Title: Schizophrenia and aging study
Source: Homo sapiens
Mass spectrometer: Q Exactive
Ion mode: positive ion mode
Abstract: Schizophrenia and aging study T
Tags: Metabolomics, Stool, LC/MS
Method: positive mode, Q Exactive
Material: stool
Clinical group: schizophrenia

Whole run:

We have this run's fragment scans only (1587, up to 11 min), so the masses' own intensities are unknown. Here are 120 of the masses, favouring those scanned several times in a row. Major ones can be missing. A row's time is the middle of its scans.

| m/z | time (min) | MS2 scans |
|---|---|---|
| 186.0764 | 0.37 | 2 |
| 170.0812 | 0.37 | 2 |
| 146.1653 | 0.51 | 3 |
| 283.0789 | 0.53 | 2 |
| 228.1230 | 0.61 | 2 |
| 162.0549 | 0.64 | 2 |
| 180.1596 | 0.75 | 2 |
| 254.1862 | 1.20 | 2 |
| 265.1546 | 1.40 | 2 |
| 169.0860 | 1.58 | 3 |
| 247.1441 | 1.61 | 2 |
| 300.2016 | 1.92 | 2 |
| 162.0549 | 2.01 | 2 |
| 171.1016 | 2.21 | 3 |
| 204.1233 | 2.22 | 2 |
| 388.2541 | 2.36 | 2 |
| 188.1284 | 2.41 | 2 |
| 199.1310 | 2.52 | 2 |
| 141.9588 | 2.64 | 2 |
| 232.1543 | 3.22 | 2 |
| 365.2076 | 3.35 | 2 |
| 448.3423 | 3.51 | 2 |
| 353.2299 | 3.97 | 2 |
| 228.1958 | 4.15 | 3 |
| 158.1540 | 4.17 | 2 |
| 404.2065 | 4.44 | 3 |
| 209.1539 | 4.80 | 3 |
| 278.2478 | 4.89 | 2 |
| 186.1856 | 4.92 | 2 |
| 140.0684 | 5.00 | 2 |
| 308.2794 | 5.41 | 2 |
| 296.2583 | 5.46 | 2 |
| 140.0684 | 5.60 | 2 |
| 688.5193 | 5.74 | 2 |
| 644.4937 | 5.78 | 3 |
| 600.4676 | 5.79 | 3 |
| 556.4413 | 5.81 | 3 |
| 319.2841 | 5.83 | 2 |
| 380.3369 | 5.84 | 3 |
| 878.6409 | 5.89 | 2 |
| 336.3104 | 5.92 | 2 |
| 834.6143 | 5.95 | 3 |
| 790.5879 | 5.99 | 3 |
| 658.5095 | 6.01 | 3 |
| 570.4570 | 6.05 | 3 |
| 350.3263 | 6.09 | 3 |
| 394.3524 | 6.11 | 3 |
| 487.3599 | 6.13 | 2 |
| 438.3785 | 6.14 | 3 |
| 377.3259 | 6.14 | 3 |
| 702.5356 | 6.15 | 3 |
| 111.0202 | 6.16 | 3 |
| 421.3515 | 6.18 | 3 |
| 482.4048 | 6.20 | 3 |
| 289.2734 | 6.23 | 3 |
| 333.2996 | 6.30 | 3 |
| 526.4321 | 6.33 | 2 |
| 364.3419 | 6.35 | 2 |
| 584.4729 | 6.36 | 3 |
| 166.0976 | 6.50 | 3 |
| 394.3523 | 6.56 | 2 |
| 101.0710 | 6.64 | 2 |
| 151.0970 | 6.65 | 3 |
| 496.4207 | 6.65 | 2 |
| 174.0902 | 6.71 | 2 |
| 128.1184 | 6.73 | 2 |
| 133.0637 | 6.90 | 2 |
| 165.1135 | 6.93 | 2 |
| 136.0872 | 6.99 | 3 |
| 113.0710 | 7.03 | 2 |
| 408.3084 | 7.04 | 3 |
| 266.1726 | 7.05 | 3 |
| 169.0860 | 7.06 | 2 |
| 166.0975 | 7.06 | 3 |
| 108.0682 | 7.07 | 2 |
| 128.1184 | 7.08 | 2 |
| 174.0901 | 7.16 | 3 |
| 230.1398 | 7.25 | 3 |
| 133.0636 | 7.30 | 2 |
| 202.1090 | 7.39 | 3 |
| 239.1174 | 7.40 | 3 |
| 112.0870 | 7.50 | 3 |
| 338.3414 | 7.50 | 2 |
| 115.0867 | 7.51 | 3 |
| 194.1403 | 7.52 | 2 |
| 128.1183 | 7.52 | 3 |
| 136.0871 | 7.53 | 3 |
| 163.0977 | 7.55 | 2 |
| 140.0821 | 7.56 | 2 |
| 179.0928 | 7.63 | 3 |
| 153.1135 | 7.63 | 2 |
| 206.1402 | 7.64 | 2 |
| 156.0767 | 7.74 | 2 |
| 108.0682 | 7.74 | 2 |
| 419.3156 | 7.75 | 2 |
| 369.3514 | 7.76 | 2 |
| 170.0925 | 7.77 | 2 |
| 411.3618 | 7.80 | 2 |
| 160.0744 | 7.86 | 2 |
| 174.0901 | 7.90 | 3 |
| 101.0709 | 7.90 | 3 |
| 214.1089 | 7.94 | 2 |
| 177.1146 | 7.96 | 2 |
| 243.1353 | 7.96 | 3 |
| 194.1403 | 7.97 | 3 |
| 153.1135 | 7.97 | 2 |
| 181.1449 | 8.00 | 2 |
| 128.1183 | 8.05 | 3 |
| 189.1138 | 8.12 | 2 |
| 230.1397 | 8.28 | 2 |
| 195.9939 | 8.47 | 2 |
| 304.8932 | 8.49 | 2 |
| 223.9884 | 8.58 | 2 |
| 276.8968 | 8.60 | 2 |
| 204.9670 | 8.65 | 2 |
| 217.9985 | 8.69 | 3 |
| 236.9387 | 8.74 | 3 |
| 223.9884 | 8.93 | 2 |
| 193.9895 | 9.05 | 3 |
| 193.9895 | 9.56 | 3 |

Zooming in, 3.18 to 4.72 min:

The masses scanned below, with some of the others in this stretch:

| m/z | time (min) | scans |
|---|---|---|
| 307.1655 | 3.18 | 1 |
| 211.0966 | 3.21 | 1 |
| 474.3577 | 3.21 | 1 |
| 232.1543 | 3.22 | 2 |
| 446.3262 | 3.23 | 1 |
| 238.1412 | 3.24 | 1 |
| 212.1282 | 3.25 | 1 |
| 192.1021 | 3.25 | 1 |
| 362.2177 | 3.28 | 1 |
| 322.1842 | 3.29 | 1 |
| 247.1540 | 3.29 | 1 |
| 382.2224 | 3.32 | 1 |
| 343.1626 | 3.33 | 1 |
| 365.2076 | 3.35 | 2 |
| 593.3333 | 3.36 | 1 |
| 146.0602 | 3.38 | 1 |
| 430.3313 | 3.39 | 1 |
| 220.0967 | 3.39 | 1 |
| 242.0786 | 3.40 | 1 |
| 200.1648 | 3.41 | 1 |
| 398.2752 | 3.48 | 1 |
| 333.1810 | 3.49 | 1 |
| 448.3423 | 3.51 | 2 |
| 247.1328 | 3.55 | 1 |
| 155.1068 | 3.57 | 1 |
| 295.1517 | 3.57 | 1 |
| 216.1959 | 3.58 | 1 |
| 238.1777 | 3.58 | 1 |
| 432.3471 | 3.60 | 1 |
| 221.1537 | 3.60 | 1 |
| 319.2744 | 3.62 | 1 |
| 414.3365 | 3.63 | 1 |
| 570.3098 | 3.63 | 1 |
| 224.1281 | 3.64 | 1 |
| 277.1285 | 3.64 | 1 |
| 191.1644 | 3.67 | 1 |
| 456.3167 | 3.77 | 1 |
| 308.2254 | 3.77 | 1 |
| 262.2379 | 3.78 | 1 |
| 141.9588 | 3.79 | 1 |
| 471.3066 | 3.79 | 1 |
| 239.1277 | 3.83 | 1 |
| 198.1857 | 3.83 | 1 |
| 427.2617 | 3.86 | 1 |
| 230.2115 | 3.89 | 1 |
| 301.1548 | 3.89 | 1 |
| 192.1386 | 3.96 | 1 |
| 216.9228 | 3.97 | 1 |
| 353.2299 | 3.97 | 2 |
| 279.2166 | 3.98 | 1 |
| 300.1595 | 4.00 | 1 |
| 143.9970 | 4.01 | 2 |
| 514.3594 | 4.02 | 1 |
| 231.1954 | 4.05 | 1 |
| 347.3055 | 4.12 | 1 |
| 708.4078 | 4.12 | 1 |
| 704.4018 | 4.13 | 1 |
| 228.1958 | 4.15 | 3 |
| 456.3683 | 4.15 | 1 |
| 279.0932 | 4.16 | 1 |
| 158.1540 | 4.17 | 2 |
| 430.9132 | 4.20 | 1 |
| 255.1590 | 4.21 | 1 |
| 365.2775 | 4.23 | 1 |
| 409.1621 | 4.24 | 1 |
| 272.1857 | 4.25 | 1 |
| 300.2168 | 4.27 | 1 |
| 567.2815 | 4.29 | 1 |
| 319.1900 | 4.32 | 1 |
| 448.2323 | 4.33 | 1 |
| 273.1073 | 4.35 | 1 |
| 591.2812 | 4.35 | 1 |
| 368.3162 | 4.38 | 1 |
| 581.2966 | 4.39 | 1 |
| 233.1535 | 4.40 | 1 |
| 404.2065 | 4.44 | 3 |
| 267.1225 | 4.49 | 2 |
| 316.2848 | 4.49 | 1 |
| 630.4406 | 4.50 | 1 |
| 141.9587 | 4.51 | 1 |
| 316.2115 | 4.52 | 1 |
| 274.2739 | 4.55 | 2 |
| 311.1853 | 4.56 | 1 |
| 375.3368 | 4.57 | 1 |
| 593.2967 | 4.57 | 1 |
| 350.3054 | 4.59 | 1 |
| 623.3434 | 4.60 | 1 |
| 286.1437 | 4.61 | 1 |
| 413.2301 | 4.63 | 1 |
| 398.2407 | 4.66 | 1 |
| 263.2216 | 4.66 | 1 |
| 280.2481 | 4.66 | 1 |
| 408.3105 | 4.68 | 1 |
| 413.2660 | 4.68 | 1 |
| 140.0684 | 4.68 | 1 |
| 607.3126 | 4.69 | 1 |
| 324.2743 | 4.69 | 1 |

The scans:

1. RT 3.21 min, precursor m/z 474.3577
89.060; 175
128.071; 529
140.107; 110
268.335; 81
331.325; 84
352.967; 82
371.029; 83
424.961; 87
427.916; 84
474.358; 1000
Ion formula C29H48NO4+; adduct and structure open.

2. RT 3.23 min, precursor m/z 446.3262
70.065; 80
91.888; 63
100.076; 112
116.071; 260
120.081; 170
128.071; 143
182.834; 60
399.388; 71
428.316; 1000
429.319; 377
Ion formula C27H44NO4+; adduct and structure open. Class: Steroids and steroid derivatives.
Assigned peaks:
  428.316 C27H42NO3+ (loss of H2O)
  128.071 C6H10NO2+
  120.081 C8H10N+
  116.071 C5H10NO2+
  100.076 C5H10NO+
  70.065 C4H8N+

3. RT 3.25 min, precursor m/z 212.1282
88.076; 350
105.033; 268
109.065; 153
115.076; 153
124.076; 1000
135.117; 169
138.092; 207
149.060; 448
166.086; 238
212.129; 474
Ion formula C11H18NO3+; adduct and structure open.
Assigned peaks:
  212.129 precursor
  166.086 C9H12NO2+ (loss of C2H6O)
  149.060 C9H9O2+
  138.092 C8H12NO+ (loss of C3H6O2)
  135.117 C10H15+ (loss of CH3NO3)
  124.076 C7H10NO+ (loss of C4H8O2)
  115.076 C6H11O2+ (loss of C5H7NO)
  109.065 C7H9O+
  105.033 C7H5O+
  88.076 C4H10NO+

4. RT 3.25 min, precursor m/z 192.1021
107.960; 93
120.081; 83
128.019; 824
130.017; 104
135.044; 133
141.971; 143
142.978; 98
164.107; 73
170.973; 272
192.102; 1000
Best ion formula, uncertain: C11H14NO2+. Another ion of the same compound would help confirm this. Much of the strong signal is not assigned to this ion.

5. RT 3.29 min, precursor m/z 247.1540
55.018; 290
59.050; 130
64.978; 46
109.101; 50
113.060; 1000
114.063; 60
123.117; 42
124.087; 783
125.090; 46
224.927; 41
Ion formula C12H23O5+; adduct and structure open. Another ion of the same compound would help confirm this.
Assigned peaks:
  123.117 C9H15+
  113.060 C6H9O2+
  109.101 C8H13+
  59.050 C3H7O+
  55.018 C3H3O+

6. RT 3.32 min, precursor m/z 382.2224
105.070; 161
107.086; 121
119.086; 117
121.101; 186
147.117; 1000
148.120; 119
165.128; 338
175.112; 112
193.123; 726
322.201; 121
Likely formula C20H31NO6 ([M+H]+, ion C20H32NO6+).
Assigned peaks:
  322.201 C18H28NO4+ (loss of C2H4O2)
  193.123 C12H17O2+
  175.112 C12H15O+
  165.128 C11H17O+
  147.117 C11H15+
  121.101 C9H13+
  119.086 C9H11+
  107.086 C8H11+
  105.070 C8H9+

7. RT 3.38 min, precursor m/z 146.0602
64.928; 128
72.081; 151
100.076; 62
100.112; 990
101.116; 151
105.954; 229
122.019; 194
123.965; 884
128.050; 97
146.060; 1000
Ion formula C9H8NO+; adduct and structure open. May be an in-source fragment. Much of the strong signal is not assigned to this ion.

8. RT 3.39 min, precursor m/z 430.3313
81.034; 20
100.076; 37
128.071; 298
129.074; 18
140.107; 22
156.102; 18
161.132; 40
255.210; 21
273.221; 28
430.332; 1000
Likely formula C27H43NO3 ([M+H]+, ion C27H44NO3+).
Assigned peaks:
  430.332 precursor
  273.221 C19H29O+
  255.210 C19H27+
  161.132 C12H17+
  156.102 C8H14NO2+
  140.107 C8H14NO+
  128.071 C6H10NO2+
  100.076 C5H10NO+
  81.034 C5H5O+

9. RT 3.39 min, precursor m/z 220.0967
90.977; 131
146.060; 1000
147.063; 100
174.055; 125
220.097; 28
Ion formula C12H14NO3+; adduct and structure open.
Assigned peaks:
  220.097 precursor
  174.055 C10H8NO2+ (loss of C2H6O)
  146.060 C9H8NO+ (loss of C3H6O2)

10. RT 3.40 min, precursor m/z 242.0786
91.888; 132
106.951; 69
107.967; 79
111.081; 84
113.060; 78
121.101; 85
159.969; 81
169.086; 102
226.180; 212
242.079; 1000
Ion formula C12H13NNaO3+; adduct and structure open. Another ion of the same compound would help confirm this.

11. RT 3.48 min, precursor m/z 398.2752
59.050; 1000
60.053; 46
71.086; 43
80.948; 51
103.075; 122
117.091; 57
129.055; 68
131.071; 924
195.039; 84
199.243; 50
Likely formula C18H36O8 ([M+NH4]+, ion C18H40NO8+). Class: Organooxygen compounds.
Assigned peaks:
  199.243 C14H31+
  131.071 C6H11O3+
  129.055 C6H9O3+
  117.091 C6H13O2+
  103.075 C5H11O2+
  71.086 C5H11+
  59.050 C3H7O+
Structure candidates for C18H36O8 [M+NH4]+, most likely first:
  0.20 CC(O)COC(C)COC(C)COC(C)COC(C)COC(C)C(=O)O (in silico)
  0.03 CC(O)COC(C)COC(C)COC(C)C(=O)OC(C)COC(C)CO
  0.77 not listed

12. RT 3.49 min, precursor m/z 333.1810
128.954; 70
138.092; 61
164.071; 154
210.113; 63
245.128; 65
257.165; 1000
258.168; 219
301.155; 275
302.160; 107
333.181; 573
Likely formula C18H24N2O4 ([M+H]+, ion C18H25N2O4+).
Assigned peaks:
  333.181 precursor
  301.155 C17H21N2O3+ (loss of CH4O)
  257.165 C16H21N2O+ (loss of C2H4O3)
  245.128 C14H17N2O2+ (loss of C4H8O2)
  210.113 C11H16NO3+
  164.071 C9H10NO2+
  138.092 C8H12NO+

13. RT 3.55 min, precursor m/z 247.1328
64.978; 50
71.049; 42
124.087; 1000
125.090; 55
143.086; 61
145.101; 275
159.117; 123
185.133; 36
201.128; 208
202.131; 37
Ion formula C15H19O3+; adduct and structure open.

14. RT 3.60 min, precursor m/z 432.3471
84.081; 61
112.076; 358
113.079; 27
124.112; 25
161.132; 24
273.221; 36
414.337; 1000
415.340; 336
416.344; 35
Tentatively CC1CNC2C(C)C3C(CC4C5CCC6CC(O)CCC6(C)C5CCC43C)OC2(O)C1 or a related isomer (C27H45NO3, [M+H]+). Class: Steroids and steroid derivatives.
Assigned peaks:
  414.337 C27H44NO2+ (loss of H2O)
  112.076 C6H10NO+
  84.081 C5H10N+
Structure candidates for C27H45NO3 [M+H]+, most likely first:
  0.35 CC1CNC2C(C)C3C(CC4C5CCC6CC(O)CCC6(C)C5CCC43C)OC2(O)C1
  0.06 CC1CNC2(CC1O)OC1CC3C4CCC5CC(O)CCC5(C)C4CCC3(C)C1C2C
  0.03 Peimine, CC1CCC2N(C1)CC1C3CC4C(CC(O)C5CC(O)CCC54C)C3CCC1C2(C)O
  0.56 not listed

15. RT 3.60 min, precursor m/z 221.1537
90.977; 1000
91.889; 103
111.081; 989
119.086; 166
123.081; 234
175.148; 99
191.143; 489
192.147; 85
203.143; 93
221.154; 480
Ion formula C14H21O2+; adduct and structure open.
Assigned peaks:
  221.154 precursor
  203.143 C14H19O+ (loss of H2O)
  191.143 C13H19O+ (loss of CH2O)
  175.148 C13H19+ (loss of CH2O2)
  123.081 C8H11O+ (loss of C6H10O)
  119.086 C9H11+
  111.081 C7H11O+

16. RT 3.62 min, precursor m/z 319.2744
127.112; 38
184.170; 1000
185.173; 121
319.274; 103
[M]+ of C20H35N2O; best candidate, uncertain: benzyl-dimethyl-[3-(octanoylamino)propyl]azanium, CCCCCCCC(=O)NCCC[N+](C)(C)Cc1ccccc1. Class: Benzene and substituted derivatives.
Assigned peaks:
  319.274 precursor
  184.170 C11H22NO+
Structure candidates for C20H35N2O [M]+, most likely first:
  0.57 benzyl-dimethyl-[3-(octanoylamino)propyl]azanium, CCCCCCCC(=O)NCCC[N+](C)(C)Cc1ccccc1
  0.05 benzyl-dimethyl-[2-(octanoylamino)propyl]azanium, CCCCCCCC(=O)NC(C)C[N+](C)(C)Cc1ccccc1
  0.38 not listed

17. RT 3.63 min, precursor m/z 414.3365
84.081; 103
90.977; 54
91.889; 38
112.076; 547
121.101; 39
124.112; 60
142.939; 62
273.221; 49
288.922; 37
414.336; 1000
Comes out with scan 14, and the two masses fit one molecule, C27H45NO3, as [M+H]+ there and [M+H-H2O]+ here. The ion is then C27H44NO2+.
Assigned peaks:
  414.336 precursor
  273.221 C19H29O+
  124.112 C8H14N+
  121.101 C9H13+
  112.076 C6H10NO+
  84.081 C5H10N+
Structure candidates for C27H43NO2 [M+H]+, most likely first:
  0.10 CC(CN1CCCC(=O)C1)C1CCC2C3CC=C4CC(O)CCC4(C)C3CCC12C
  0.09 CC(C)CCCC(C)C1CCC2C3CC(=O)C4=CC(=NO)CCC4(C)C3CCC12C
  0.06 CC(C)CCC1OC2CC3C4CCC5=CC(=O)CC(N)C5(C)C4CCC3(C)C2C1C
  0.05 CC(CN1CCC(=O)CC1)C1CCC2C3CC=C4CC(O)CCC4(C)C3CCC12C
  0.04 CC1CN=C(C(C)C2CCC3C4CCC5CC(O)CCC5(C)C4CCC23C)CC1=O
  0.66 not listed

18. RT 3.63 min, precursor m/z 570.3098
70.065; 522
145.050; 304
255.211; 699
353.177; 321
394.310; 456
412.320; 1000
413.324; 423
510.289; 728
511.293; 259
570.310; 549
Likely formula C29H47NO8S ([M+H]+, ion C29H48NO8S+). Class: Steroids and steroid derivatives.
Assigned peaks:
  570.310 precursor
  510.289 C27H44NO6S+ (loss of C2H4O2)
  412.320 C27H42NO2+
  394.310 C27H40NO+
  255.211 C19H27+
  145.050 C6H9O4+
  70.065 C4H8N+

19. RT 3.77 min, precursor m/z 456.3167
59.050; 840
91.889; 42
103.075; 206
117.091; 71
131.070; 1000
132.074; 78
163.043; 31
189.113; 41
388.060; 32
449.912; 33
Likely formula C21H42O9 ([M+NH4]+, ion C21H46NO9+). Class: Organooxygen compounds.
Assigned peaks:
  189.113 C9H17O4+
  131.070 C6H11O3+
  117.091 C6H13O2+
  103.075 C5H11O2+
  59.050 C3H7O+
Structure candidates for C21H42O9 [M+NH4]+, most likely first:
  0.15 CC(O)COC(C)COC(C)COC(C)COC(C)COC(C)COC(C)C(=O)O (in silico)
  0.05 CC(O)COC(C)COC(C)COC(C)COC(C)COC(C)COCCC(=O)O
  0.80 not listed

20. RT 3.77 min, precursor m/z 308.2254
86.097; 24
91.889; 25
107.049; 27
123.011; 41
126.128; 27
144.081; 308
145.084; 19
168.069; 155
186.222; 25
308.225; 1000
Best ion formula, uncertain: C15H34NO3S+.

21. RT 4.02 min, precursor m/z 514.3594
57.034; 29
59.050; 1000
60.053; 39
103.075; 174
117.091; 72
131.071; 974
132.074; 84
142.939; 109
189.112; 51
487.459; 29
Likely formula C24H48O10 ([M+NH4]+, ion C24H52NO10+).
Assigned peaks:
  189.112 C9H17O4+
  131.071 C6H11O3+
  117.091 C6H13O2+
  103.075 C5H11O2+
  59.050 C3H7O+
Structure candidates for C24H48O10 [M+NH4]+, most likely first:
  0.16 CC(O)COC(C)COC(C)COC(C)COC(C)COC(C)COC(C)COC(C)C(=O)O (in silico)
  0.08 CC(O)COC(C)COC(C)COC(C)C(=O)OC(C)COC(C)COC(C)COC(C)CO
  0.04 CC(O)COC(C)COC(C)COC(C)COC(C)COC(C)COC(C)COCCC(=O)O
  0.72 not listed

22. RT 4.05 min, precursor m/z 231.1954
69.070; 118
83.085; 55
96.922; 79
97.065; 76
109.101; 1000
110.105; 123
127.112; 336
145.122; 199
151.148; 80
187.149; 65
Likely formula C13H26O3 ([M+H]+, ion C13H27O3+). Class: Fatty Acyls.
Assigned peaks:
  151.148 C11H19+
  145.122 C8H17O2+ (loss of C5H10O)
  127.112 C8H15O+
  109.101 C8H13+
  97.065 C6H9O+
  83.085 C6H11+
  69.070 C5H9+

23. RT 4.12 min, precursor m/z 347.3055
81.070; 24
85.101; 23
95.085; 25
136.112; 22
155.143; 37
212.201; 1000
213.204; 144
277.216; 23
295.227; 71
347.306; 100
Best ion formula, uncertain: C22H39N2O+.
Assigned peaks:
  347.306 precursor
  212.201 C13H26NO+

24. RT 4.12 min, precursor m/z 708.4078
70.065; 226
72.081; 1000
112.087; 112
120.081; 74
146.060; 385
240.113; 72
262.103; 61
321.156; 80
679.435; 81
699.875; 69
Fragments with one fitting formula: 120.081 C8H10N+, 112.087 C5H10N3+, 72.081 C4H10N+, 70.065 C4H8N+. Possible markers: 70.065 (proline immonium).

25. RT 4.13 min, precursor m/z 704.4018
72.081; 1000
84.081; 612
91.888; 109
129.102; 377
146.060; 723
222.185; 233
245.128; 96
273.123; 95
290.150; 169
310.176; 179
Best ion formula, uncertain: C39H54N5O7+.
Assigned peaks:
  310.176 C15H24N3O4+
  290.150 C15H20N3O3+
  273.123 C15H17N2O3+
  245.128 C14H17N2O2+
  222.185 C14H24NO+
  146.060 C9H8NO+
  129.102 C6H13N2O+
  84.081 C5H10N+
  72.081 C4H10N+

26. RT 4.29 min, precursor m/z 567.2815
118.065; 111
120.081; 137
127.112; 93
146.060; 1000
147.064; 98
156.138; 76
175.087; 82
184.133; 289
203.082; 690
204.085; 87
Best ion formula, uncertain: C30H39N4O7+.
Assigned peaks:
  203.082 C11H11N2O2+
  184.133 C10H18NO2+
  175.087 C10H11N2O+
  156.138 C9H18NO+
  146.060 C9H8NO+
  127.112 C8H15O+
  120.081 C8H10N+
  118.065 C8H8N+

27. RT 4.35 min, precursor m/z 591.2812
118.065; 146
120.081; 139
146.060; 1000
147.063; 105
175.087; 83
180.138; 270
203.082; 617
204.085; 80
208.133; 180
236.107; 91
Best ion formula, uncertain: C32H39N4O7+.
Assigned peaks:
  236.107 C16H14NO+
  208.133 C12H18NO2+
  203.082 C11H11N2O2+
  180.138 C11H18NO+
  175.087 C10H11N2O+
  146.060 C9H8NO+
  120.081 C8H10N+
  118.065 C8H8N+

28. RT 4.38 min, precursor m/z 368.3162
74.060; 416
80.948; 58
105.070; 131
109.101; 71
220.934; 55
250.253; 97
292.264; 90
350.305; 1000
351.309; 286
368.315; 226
Likely formula C22H41NO3 ([M+H]+, ion C22H42NO3+).
Assigned peaks:
  368.315 precursor
  350.305 C22H40NO2+ (loss of H2O)
  292.264 C19H34NO+ (loss of C3H8O2)
  250.253 C17H32N+
  109.101 C8H13+
  105.070 C8H9+
  74.060 C3H8NO+

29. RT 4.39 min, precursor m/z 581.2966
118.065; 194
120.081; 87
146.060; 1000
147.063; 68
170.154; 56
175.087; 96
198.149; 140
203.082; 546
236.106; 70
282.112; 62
Best ion formula, uncertain: C31H41N4O7+.
Assigned peaks:
  282.112 C17H16NO3+
  236.106 C16H14NO+
  203.082 C11H11N2O2+
  198.149 C11H20NO2+
  175.087 C10H11N2O+
  170.154 C10H20NO+
  146.060 C9H8NO+
  120.081 C8H10N+
  118.065 C8H8N+

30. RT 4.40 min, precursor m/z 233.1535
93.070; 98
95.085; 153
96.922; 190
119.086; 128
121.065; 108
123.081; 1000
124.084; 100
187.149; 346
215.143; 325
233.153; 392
Ion formula C15H21O2+; adduct and structure open.
Assigned peaks:
  233.153 precursor
  215.143 C15H19O+ (loss of H2O)
  187.149 C14H19+ (loss of CH2O2)
  123.081 C8H11O+
  121.065 C8H9O+
  119.086 C9H11+
  95.085 C7H11+
  93.070 C7H9+

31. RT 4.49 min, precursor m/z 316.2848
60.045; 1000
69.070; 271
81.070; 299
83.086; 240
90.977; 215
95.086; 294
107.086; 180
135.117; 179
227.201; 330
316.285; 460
Likely formula C18H37NO3 ([M+H]+, ion C18H38NO3+).
Assigned peaks:
  316.285 precursor
  227.201 C14H27O2+ (loss of C4H11NO)
  135.117 C10H15+
  107.086 C8H11+
  95.086 C7H11+
  83.086 C6H11+
  81.070 C6H9+
  69.070 C5H9+
  60.045 C2H6NO+

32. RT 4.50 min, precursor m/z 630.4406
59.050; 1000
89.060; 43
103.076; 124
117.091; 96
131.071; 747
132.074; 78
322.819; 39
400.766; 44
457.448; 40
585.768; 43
Likely formula C30H60O12 ([M+NH4]+, ion C30H64NO12+).
Assigned peaks:
  131.071 C6H11O3+
  117.091 C6H13O2+
  103.076 C5H11O2+
  89.060 C4H9O2+
  59.050 C3H7O+
Structure candidates for C30H60O12 [M+NH4]+, most likely first:
  0.11 CC(O)COC(C)COC(C)COC(C)COC(C)COC(C)COC(C)COC(C)COC(C)COC(C)C(=O)O (in silico)
  0.04 CC(O)COC(C)COC(C)COC(C)COC(C)COC(C)COC(C)COC(C)COC(C)COCCC(=O)O
  0.85 not listed

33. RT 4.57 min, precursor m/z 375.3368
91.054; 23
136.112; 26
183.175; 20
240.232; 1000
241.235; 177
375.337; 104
[M]+ of C24H43N2O; probably benzyl-[3-(dodecanoylamino)propyl]-dimethylazanium, CCCCCCCCCCCC(=O)NCCC[N+](C)(C)Cc1ccccc1 or a near isomer. Class: Benzene and substituted derivatives.
Assigned peaks:
  375.337 precursor
  240.232 C15H30NO+

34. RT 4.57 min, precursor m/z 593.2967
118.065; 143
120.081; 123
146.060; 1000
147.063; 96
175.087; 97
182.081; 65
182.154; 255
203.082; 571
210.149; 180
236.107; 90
Best ion formula, uncertain: C32H41N4O7+.
Assigned peaks:
  236.107 C16H14NO+
  210.149 C12H20NO2+
  203.082 C11H11N2O2+
  182.154 C11H20NO+
  182.081 C9H12NO3+
  175.087 C10H11N2O+
  146.060 C9H8NO+
  120.081 C8H10N+
  118.065 C8H8N+

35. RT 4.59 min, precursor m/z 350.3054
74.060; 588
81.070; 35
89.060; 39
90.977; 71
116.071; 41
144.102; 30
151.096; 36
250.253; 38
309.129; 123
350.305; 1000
Ion formula C22H40NO2+; adduct and structure open.
Assigned peaks:
  350.305 precursor
  250.253 C17H32N+
  144.102 C7H14NO2+
  116.071 C5H10NO2+
  81.070 C6H9+
  74.060 C3H8NO+

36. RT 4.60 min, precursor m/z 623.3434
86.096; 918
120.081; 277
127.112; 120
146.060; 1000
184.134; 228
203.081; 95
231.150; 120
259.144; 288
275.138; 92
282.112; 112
Fragments with one fitting formula: 127.112 C8H15O+, 120.081 C8H10N+, 86.096 C5H12N+. Possible markers: 120.081 (phenylalanine immonium), 86.096 (leucine or isoleucine immonium).

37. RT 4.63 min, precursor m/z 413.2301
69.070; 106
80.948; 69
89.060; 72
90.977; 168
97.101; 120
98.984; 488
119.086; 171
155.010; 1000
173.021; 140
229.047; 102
A weak lead: LPG O-12:1, C18H37O8P, [M+H]+.
Assigned peaks:
  229.047 C6H14O7P+
  173.021 C3H10O6P+
  155.010 C3H8O5P+
  119.086 C9H11+
  98.984 H4O4P+
  97.101 C7H13+
  89.060 C4H9O2+
  69.070 C5H9+

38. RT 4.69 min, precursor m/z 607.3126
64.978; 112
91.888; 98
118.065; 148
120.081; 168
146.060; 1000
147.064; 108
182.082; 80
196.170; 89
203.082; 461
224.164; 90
Fragments with one fitting formula: 120.081 C8H10N+, 118.065 C8H8N+. Possible markers: 120.081 (phenylalanine immonium).

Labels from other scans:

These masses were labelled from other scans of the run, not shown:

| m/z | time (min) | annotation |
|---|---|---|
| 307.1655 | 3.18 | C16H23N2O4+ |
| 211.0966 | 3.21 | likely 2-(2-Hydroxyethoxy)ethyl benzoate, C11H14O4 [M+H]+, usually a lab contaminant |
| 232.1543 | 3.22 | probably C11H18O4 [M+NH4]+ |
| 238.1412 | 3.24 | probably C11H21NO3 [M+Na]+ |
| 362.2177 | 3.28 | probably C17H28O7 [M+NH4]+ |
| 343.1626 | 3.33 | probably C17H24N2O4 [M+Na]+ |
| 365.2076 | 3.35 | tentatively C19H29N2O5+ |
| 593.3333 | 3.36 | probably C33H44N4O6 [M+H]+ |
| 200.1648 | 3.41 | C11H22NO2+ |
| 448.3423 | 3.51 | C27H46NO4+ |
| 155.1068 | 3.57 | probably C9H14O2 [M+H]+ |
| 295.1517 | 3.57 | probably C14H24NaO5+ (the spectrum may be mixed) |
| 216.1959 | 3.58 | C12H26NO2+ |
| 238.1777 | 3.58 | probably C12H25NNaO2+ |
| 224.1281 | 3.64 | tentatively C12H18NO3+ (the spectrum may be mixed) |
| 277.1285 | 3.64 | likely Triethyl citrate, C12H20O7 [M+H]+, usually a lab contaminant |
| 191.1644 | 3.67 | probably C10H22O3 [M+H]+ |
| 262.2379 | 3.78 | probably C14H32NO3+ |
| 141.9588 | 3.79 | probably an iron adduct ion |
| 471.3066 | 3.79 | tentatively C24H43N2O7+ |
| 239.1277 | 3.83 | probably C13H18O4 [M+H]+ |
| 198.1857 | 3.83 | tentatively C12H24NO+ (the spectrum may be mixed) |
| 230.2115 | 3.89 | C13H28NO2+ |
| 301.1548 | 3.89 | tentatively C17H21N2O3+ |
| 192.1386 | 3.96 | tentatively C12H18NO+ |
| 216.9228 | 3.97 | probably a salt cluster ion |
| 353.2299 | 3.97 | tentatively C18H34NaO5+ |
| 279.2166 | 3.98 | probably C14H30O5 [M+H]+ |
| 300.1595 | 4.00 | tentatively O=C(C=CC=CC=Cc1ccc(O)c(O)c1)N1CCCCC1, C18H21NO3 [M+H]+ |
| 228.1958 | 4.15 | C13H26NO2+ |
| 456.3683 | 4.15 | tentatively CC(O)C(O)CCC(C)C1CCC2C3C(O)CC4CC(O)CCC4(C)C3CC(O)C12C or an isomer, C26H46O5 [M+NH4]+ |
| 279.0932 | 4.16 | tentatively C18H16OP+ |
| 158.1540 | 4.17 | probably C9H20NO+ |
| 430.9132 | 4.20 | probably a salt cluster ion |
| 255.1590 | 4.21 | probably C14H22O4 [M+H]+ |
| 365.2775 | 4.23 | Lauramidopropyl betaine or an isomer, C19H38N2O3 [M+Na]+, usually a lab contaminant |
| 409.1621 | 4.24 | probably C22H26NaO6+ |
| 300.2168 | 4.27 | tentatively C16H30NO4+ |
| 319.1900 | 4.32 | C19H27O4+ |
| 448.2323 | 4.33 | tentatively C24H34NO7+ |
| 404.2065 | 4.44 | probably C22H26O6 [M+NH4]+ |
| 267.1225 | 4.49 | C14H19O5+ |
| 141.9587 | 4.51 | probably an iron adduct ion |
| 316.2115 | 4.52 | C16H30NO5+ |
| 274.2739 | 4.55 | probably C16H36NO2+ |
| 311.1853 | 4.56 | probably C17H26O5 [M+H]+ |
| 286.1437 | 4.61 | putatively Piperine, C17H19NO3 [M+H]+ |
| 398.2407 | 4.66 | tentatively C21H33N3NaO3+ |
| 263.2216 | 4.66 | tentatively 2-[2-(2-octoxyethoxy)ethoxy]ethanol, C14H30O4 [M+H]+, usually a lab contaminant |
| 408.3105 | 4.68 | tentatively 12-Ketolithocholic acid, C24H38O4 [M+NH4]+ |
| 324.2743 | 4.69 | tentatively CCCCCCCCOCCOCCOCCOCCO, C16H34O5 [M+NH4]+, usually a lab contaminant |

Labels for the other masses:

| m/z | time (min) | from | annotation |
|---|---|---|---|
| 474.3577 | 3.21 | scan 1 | probably C29H48NO4+ |
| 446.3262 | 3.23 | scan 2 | C27H44NO4+ |
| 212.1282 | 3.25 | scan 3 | C11H18NO3+ |
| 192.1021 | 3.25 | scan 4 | tentatively C11H14NO2+ (the spectrum may be mixed) |
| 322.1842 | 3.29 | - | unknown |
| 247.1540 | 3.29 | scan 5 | probably C12H23O5+ |
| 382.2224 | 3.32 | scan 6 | probably C20H31NO6 [M+H]+ |
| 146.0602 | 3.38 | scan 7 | probably C9H8NO+ (the spectrum may be mixed) |
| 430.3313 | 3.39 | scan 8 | probably C27H43NO3 [M+H]+ |
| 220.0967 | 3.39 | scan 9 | C12H14NO3+ |
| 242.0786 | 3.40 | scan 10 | probably C12H13NNaO3+ |
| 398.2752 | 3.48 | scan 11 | probably C18H36O8 [M+NH4]+ |
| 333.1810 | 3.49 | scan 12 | probably C18H24N2O4 [M+H]+ |
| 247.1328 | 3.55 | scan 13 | probably C15H19O3+ |
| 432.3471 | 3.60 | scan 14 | tentatively CC1CNC2C(C)C3C(CC4C5CCC6CC(O)CCC6(C)C5CCC43C)OC2(O)C1 or an isomer, C27H45NO3 [M+H]+ |
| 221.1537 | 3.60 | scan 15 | C14H21O2+ |
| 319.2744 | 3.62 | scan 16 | tentatively benzyl-dimethyl-[3-(octanoylamino)propyl]azanium, C20H35N2O [M]+, usually a lab contaminant |
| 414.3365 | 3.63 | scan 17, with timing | probably [M+H-H2O]+ of the molecule that gives 432.3471 (C27H45NO3) |
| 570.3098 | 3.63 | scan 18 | probably C29H47NO8S [M+H]+ |
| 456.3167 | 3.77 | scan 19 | probably C21H42O9 [M+NH4]+ |
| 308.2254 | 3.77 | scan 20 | tentatively C15H34NO3S+ |
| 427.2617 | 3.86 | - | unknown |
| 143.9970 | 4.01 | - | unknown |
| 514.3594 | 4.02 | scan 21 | probably C24H48O10 [M+NH4]+ |
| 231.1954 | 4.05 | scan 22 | probably C13H26O3 [M+H]+ |
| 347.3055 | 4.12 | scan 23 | tentatively C22H39N2O+ |
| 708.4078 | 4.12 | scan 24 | unknown |
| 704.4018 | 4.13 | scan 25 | tentatively C39H54N5O7+ |
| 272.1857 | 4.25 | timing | probably [M+NH4]+ of the molecule that gives 255.1590 (C14H22O4) |
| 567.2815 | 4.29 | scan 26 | tentatively C30H39N4O7+ |
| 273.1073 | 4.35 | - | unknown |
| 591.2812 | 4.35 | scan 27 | tentatively C32H39N4O7+ |
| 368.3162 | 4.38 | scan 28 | probably C22H41NO3 [M+H]+ |
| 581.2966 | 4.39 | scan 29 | tentatively C31H41N4O7+ |
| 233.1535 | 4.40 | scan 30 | C15H21O2+ |
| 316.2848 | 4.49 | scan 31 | probably C18H37NO3 [M+H]+ |
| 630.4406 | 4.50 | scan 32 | probably C30H60O12 [M+NH4]+ |
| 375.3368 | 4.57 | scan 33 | likely benzyl-[3-(dodecanoylamino)propyl]-dimethylazanium or an isomer, C24H43N2O [M]+, usually a lab contaminant |
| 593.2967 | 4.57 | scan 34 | tentatively C32H41N4O7+ |
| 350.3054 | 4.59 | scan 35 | C22H40NO2+ |
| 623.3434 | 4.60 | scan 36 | unknown |
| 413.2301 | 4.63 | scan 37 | tentatively LPG O-12:1, C18H37O8P [M+H]+ |
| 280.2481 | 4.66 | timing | probably [M+NH4]+ of the molecule that gives 263.2216 (tentatively 2-[2-(2-octoxyethoxy)ethoxy]ethanol), usually a lab contaminant |
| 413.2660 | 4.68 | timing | probably [M+Na]+ of the molecule that gives 408.3105 (tentatively 12-Ketolithocholic acid) |
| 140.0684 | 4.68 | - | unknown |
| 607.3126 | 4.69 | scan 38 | unknown |

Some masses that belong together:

- At 3.60 min, 2 masses probably come from one molecule, tentatively CC1CNC2C(C)C3C(CC4C5CCC6CC(O)CCC6(C)C5CCC43C)OC2(O)C1 or an isomer (C27H45NO3): 432.3471 [M+H]+ and 414.3365 [M+H-H2O]+.
- At 4.21 min, 2 masses probably come from one molecule, C14H22O4: 255.1590 [M+H]+ and 272.1857 [M+NH4]+.
- At 4.66 min, 2 masses probably come from one molecule, tentatively 2-[2-(2-octoxyethoxy)ethoxy]ethanol (C14H30O4), usually a lab contaminant: 263.2216 [M+H]+ and 280.2481 [M+NH4]+.
- At 4.68 min, 2 masses probably come from one molecule, tentatively 12-Ketolithocholic acid (C24H38O4): 408.3105 [M+NH4]+ and 413.2660 [M+Na]+.